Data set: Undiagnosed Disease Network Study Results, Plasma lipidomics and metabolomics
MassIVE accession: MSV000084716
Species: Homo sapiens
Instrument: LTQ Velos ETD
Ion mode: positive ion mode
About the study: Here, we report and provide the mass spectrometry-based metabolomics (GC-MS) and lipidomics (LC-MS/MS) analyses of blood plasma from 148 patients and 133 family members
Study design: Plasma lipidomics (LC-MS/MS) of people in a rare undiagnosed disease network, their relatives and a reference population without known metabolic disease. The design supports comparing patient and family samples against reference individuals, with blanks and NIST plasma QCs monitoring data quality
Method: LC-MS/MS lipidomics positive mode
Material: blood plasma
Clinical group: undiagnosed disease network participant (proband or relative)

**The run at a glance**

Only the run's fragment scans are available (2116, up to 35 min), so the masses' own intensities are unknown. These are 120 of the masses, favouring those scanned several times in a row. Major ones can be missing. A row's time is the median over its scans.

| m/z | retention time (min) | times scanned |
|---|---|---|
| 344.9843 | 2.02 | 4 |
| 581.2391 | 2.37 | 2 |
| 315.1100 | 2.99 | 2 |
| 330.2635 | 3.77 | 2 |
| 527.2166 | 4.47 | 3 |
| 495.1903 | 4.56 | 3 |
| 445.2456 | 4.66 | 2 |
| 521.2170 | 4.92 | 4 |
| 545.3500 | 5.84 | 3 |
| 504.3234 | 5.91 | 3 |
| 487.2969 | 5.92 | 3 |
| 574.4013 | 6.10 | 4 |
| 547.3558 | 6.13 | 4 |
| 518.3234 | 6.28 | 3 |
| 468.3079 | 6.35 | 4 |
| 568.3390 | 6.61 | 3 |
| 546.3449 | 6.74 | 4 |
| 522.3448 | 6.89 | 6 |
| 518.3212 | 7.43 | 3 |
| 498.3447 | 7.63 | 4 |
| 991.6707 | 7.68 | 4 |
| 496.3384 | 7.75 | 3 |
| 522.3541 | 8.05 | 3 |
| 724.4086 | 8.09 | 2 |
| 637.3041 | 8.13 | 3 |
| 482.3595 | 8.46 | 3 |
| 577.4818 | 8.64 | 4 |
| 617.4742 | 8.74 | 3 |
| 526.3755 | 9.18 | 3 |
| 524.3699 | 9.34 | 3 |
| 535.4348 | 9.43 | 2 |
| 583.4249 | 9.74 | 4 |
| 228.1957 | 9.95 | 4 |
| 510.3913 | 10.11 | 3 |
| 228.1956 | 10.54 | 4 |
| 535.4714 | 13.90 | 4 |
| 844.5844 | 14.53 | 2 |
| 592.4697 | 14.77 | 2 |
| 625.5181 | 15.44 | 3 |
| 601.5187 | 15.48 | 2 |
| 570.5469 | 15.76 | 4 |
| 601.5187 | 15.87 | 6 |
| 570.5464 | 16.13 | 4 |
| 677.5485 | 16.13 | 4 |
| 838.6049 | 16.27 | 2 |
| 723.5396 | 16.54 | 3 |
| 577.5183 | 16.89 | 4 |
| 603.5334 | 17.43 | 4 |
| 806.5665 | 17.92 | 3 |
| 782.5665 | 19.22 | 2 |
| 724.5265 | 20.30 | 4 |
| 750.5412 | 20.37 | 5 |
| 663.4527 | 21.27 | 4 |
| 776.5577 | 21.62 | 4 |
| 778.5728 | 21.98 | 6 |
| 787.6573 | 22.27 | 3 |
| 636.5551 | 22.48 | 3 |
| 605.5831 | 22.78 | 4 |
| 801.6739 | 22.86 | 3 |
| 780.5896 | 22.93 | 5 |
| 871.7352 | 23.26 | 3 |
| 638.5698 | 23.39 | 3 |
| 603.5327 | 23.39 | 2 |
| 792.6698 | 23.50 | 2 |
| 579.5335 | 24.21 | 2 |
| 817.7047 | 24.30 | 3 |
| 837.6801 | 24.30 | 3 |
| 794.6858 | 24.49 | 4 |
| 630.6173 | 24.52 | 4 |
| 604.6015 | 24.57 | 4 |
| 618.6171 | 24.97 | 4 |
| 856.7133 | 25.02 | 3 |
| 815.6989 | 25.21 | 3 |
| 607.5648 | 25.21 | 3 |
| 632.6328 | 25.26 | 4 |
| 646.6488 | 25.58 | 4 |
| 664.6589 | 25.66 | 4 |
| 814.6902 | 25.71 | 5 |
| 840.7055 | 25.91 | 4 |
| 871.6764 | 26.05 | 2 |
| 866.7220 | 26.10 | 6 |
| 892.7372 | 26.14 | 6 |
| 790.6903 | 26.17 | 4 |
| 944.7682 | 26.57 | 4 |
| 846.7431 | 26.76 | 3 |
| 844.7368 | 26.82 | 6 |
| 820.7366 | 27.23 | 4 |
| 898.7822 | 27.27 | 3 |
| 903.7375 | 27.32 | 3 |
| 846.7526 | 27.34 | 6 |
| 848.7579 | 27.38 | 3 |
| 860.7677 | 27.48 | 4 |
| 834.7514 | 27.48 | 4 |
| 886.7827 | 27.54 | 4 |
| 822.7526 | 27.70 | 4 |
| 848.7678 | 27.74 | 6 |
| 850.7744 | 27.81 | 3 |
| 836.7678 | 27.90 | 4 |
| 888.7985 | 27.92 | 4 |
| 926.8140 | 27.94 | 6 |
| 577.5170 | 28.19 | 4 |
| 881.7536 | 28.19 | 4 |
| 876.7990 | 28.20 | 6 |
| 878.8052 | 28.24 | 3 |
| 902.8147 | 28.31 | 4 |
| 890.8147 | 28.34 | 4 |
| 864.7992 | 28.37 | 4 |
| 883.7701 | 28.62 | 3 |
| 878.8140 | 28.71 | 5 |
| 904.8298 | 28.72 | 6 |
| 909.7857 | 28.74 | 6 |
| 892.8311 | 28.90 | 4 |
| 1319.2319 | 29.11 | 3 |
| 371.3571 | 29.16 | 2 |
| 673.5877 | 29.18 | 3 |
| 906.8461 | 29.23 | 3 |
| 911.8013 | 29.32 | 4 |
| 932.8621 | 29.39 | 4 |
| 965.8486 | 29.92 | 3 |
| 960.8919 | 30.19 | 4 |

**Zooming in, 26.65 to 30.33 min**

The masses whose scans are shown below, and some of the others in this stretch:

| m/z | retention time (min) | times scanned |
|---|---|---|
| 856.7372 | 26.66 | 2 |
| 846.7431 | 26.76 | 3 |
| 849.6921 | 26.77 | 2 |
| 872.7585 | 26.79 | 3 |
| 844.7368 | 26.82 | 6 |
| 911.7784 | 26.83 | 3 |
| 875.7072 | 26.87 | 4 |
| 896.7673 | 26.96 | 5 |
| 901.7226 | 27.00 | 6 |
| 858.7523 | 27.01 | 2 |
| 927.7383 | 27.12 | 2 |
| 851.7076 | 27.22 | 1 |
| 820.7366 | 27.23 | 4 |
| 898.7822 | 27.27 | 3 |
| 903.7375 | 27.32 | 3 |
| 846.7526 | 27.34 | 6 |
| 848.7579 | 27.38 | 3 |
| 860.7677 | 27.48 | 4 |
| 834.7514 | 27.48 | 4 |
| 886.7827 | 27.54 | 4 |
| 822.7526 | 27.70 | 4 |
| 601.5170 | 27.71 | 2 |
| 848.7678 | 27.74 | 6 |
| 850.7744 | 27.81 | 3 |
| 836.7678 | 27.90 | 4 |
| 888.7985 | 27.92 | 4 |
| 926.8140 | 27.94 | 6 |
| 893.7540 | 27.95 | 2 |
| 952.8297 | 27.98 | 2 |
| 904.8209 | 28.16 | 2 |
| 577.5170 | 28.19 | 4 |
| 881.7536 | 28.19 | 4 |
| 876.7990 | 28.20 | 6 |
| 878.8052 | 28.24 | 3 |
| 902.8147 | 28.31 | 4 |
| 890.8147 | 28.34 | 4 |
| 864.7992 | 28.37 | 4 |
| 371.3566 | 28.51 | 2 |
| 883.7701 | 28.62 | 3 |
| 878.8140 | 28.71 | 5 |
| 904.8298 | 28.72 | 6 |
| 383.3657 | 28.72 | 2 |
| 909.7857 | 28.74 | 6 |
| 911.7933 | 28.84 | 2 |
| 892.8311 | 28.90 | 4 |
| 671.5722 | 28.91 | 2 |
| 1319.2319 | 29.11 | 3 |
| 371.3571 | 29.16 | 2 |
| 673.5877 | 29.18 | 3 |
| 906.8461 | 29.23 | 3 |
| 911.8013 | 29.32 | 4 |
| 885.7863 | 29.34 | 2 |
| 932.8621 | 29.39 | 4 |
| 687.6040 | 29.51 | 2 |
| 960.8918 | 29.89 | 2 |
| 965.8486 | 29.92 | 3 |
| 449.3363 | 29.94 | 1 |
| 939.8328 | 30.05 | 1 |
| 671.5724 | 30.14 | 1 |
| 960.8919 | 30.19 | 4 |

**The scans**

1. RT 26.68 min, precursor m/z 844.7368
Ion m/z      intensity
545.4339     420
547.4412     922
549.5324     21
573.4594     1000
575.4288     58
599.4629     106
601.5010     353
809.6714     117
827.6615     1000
Ion formula probably C53H98NO6+. This scan alone may not settle the call. Some main peaks are unassigned, so the spectrum may be mixed.

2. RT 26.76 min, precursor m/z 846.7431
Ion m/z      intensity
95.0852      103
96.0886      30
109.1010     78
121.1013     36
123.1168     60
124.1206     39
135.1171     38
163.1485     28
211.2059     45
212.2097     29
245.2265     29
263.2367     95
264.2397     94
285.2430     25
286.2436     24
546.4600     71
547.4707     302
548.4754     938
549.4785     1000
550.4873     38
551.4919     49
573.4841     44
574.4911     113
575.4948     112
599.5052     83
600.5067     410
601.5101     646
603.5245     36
Ion formula C53H98NO6+; adduct and structure open. What was isolated is the M+2 isotope of that ion.

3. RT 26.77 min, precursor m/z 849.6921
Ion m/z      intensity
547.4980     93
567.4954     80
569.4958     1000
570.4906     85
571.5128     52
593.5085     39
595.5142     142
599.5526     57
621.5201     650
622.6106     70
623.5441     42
Ion formula C53H94NaO6+; adduct and structure open. This scan alone may not settle the call.

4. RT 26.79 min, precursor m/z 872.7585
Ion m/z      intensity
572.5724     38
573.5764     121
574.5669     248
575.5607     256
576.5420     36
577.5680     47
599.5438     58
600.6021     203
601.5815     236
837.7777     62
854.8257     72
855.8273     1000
Ion formula probably C55H100NO6+. What was isolated is the M+2 isotope of that ion.

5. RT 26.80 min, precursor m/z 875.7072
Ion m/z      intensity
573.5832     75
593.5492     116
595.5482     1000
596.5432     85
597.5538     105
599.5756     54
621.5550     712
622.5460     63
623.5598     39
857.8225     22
Ion formula C55H96NaO6+; adduct and structure open. This scan alone may not settle the call.

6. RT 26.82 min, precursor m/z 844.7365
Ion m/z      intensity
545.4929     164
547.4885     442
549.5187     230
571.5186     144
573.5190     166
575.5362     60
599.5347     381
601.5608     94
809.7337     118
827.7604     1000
Ion formula probably C53H98NO6+.

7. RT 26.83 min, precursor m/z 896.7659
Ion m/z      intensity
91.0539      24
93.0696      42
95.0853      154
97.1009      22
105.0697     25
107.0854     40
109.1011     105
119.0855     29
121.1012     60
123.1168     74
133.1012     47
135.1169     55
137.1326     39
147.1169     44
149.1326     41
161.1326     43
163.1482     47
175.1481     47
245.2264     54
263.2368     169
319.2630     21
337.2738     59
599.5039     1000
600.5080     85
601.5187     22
Assigned product ions: 599.5039 C39H67O4+, 263.2368 C18H31O+, 95.0853 C7H11+. triacylglycerol; TG 54:6; C57H98O6; [M+NH4]+. Only the total of carbons and double bonds is known.

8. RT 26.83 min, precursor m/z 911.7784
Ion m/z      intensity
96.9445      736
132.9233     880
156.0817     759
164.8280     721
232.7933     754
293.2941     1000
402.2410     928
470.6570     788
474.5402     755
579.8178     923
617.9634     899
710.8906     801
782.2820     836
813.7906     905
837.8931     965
Ion formula probably C57H103N2O6+. This ion alone may not settle the call.

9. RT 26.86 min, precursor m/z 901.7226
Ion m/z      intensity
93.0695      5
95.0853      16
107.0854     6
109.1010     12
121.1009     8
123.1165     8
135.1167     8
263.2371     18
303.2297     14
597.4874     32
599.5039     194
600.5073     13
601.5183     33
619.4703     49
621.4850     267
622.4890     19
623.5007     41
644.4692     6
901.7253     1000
Comes out with scan 7, and the two masses fit one molecule, C57H98O6, as [M+NH4]+ there and [M+Na]+ here. So this ion is probably C57H98NaO6+.

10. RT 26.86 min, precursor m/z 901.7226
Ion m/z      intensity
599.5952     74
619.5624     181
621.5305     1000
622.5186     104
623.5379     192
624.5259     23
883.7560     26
Comes out with scan 7, and together they fit one molecule, C57H98O6, as [M+NH4]+ there and [M+Na]+ here. That would make the ion C57H98NaO6+.

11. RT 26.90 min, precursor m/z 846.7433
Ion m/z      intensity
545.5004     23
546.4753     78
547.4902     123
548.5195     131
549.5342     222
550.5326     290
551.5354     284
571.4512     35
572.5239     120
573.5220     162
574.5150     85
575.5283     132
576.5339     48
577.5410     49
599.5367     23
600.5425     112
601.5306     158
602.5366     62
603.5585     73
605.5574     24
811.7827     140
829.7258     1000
Ion formula probably C53H98NO6+. What was isolated is the M+2 isotope of that ion.

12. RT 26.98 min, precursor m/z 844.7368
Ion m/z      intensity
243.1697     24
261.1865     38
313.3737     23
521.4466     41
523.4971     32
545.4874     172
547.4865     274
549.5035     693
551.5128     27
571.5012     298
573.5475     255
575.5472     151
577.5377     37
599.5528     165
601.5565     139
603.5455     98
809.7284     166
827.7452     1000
Ion formula probably C53H98NO6+.

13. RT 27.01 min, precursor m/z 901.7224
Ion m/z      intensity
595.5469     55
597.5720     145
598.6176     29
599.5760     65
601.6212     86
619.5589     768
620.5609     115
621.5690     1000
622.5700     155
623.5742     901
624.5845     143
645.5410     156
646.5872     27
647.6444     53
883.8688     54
Comes out with scan 7, and together they fit one molecule, C57H98O6, as [M+NH4]+ there and [M+Na]+ here. That would make the ion C57H98NaO6+.

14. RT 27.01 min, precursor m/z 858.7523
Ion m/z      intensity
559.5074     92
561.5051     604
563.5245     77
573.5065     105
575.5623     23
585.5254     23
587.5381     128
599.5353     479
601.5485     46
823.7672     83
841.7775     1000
Ion formula C54H100NO6+; adduct and structure open. This scan alone may not settle the call.

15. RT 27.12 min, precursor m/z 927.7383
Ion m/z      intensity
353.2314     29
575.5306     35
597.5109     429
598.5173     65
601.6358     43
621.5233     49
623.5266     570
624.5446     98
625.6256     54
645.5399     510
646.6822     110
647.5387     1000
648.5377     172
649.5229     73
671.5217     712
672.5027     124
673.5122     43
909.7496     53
Likely formula C59H100O6 ([M+Na]+, ion C59H100NaO6+). Class: Glycerolipids. This scan alone may not settle the call.

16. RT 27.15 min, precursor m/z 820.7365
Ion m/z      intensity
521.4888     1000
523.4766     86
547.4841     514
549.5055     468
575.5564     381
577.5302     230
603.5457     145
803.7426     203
Ion formula C51H98NO6+; adduct and structure open. This scan alone may not settle the call.

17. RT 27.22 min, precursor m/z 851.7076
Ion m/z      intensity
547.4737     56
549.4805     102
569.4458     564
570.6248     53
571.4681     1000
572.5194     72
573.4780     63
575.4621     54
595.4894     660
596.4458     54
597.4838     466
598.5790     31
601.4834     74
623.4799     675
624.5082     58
Assigned ions: 597.4838 C37H66NaO4+, 595.4894 C34H68NaO6+, 571.4681 C35H64NaO4+. Ion formula probably C53H96NaO6+.

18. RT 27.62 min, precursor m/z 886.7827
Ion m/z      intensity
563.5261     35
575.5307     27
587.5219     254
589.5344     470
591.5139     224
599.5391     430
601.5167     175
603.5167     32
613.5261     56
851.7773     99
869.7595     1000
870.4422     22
Fragment formulas: 869.7595 C56H101O6+, 601.5167 C39H69O4+, 599.5391 C40H71O3+, 587.5219 C35H71O6+. Ion formula probably C56H104NO6+.

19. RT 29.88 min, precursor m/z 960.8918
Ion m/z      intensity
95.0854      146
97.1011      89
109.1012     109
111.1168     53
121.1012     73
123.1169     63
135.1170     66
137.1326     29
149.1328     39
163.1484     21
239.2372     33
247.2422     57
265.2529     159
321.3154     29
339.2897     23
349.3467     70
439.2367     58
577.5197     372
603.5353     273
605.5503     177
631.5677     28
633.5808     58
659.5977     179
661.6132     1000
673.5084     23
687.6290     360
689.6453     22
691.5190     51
Peaks explained: 687.6290 C45H83O4+, 661.6132 C43H81O4+, 659.5977 C43H79O4+, 605.5503 C39H73O4+, 603.5353 C39H71O4+, 577.5197 C37H69O4+. Level 3: TG 58:2 | C61H114O6 | [M+NH4]+.

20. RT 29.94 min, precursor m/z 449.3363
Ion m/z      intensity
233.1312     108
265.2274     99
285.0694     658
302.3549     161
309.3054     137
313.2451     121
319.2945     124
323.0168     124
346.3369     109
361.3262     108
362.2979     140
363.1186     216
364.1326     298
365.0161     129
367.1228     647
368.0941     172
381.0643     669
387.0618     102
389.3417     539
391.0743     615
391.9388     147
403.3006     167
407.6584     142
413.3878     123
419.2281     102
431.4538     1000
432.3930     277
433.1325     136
Ion formula probably C26H45N2O4+. This scan alone may not settle the call. Some main peaks are unassigned, so the spectrum may be mixed.

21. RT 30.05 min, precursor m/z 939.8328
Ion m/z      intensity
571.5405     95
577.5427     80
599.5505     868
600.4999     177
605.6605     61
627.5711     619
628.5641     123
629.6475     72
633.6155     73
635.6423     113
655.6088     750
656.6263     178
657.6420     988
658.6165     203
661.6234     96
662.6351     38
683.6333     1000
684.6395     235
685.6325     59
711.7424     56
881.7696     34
Ion formula probably C61H111O6+. This scan alone may not settle the call.

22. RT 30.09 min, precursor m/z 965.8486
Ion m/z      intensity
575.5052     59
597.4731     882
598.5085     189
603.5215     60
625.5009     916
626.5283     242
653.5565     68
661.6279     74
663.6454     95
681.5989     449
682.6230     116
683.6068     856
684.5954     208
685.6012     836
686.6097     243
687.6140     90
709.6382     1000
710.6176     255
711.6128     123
This mass peaks at the same time as that of scan 19, and the two masses fit one molecule, C61H114O6, as [M+NH4]+ there and [M+Na]+ here. Without that clue: Ion formula probably C63H113O6+. This scan alone may not settle the call.

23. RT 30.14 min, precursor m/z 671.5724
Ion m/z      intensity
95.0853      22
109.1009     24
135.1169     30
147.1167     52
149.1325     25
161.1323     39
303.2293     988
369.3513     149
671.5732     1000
Fragments: 369.3513 C27H45+, 303.2293 C18H32NaO2+, 147.1167 C11H15+. A weak lead: CE 18:2, C45H76O2, [M+Na]+.

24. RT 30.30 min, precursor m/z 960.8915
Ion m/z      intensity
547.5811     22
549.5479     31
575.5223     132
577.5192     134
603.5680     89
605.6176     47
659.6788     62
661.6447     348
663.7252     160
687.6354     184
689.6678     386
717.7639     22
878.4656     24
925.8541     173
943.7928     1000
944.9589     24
Losses from the precursor: H2O + NH3 to 925.8541. Assigned product ions: 925.8541 C61H113O5+, 603.5680 C40H75O3+, 577.5192 C37H69O4+, 575.5223 C34H71O6+. Ion formula probably C61H118NO6+.

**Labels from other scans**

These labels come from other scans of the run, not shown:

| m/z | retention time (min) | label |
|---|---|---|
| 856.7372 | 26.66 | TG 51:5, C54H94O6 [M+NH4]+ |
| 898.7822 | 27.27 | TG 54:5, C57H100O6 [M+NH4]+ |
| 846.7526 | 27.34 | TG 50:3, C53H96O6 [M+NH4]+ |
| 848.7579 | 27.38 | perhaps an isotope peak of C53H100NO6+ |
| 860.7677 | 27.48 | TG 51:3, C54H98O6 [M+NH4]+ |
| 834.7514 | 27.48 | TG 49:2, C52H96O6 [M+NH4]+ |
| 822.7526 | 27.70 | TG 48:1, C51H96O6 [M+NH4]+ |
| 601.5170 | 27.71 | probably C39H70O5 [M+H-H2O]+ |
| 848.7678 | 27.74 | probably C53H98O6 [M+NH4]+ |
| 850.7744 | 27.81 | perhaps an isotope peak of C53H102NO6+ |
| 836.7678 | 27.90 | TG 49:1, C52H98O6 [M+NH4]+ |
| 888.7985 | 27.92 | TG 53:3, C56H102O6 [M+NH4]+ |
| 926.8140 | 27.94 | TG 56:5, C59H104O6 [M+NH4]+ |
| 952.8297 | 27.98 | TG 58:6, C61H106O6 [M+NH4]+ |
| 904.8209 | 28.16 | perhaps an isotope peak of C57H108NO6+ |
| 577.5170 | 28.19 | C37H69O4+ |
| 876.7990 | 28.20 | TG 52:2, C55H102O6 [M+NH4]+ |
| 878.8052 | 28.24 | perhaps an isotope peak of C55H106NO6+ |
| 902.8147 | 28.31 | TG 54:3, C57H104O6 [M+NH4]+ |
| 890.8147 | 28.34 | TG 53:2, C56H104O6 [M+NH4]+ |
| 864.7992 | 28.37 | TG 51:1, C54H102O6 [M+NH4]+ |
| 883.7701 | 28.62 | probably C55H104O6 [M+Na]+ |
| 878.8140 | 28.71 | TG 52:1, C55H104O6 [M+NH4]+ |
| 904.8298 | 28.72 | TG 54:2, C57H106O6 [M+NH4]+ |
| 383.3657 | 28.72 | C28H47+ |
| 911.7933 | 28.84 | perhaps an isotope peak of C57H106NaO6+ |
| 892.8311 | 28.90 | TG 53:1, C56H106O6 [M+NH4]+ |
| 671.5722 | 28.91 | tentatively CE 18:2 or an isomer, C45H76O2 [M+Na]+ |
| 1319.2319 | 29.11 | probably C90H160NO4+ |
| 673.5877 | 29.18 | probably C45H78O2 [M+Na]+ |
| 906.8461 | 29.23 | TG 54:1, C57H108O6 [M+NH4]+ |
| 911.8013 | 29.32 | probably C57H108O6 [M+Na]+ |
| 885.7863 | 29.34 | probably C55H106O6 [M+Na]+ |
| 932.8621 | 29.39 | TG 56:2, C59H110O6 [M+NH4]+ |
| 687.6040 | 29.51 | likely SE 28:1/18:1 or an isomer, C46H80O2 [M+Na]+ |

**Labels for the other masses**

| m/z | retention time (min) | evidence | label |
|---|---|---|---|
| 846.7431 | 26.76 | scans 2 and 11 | perhaps an isotope peak of C53H98NO6+ |
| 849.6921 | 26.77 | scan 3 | probably C53H94NaO6+ |
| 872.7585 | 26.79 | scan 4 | perhaps an isotope peak of C55H100NO6+ |
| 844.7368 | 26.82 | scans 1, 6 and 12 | tentatively C53H98NO6+ (the spectrum may be mixed) |
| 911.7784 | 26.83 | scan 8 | tentatively C57H103N2O6+ |
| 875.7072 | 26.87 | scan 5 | probably C55H96NaO6+ |
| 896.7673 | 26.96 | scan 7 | TG 54:6, C57H98O6 [M+NH4]+ |
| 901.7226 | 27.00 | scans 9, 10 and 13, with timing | probably [M+Na]+ of the molecule that gives 896.7673 (TG 54:6) |
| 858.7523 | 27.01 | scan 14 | probably C54H100NO6+ |
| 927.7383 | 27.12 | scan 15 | probably C59H100O6 [M+Na]+ |
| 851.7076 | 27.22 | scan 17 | tentatively C53H96NaO6+ |
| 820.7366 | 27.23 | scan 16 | probably C51H98NO6+ |
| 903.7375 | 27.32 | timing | probably [M+Na]+ of the molecule that gives 898.7822 (TG 54:5) |
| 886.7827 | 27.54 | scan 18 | tentatively C56H104NO6+ |
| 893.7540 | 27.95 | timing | probably [M+Na]+ of the molecule that gives 888.7985 (TG 53:3) |
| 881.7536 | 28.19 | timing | probably [M+Na]+ of the molecule that gives 876.7990 (TG 52:2) |
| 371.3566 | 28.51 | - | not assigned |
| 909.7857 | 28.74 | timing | probably [M+Na]+ of the molecule that gives 904.8298 (TG 54:2) |
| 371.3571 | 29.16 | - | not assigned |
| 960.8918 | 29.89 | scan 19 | TG 58:2, C61H114O6 [M+NH4]+ |
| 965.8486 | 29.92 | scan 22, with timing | tentatively C63H113O6+, though it may just be [M+Na]+ of the molecule that gives 960.8918 (TG 58:2) |
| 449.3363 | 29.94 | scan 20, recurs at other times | tentatively C26H45N2O4+ (the spectrum may be mixed) (perhaps background, or a peak's tail) |
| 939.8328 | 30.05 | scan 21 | tentatively C61H111O6+ |
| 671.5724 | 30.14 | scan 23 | tentatively CE 18:2, C45H76O2 [M+Na]+ |
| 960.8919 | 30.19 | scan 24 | tentatively C61H118NO6+ |

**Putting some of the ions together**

- At 26.96 min, 2 masses probably come from one molecule, TG 54:6 (C57H98O6): 896.7673 [M+NH4]+ and 901.7226 [M+Na]+.
- At 27.27 min, 2 masses probably come from one molecule, TG 54:5 (C57H100O6): 898.7822 [M+NH4]+ and 903.7375 [M+Na]+.
- At 27.92 min, 2 masses probably come from one molecule, TG 53:3 (C56H102O6): 888.7985 [M+NH4]+ and 893.7540 [M+Na]+.
- At 28.20 min, 2 masses probably come from one molecule, TG 52:2 (C55H102O6): 876.7990 [M+NH4]+ and 881.7536 [M+Na]+.
- At 28.72 min, 2 masses probably come from one molecule, TG 54:2 (C57H106O6): 904.8298 [M+NH4]+ and 909.7857 [M+Na]+.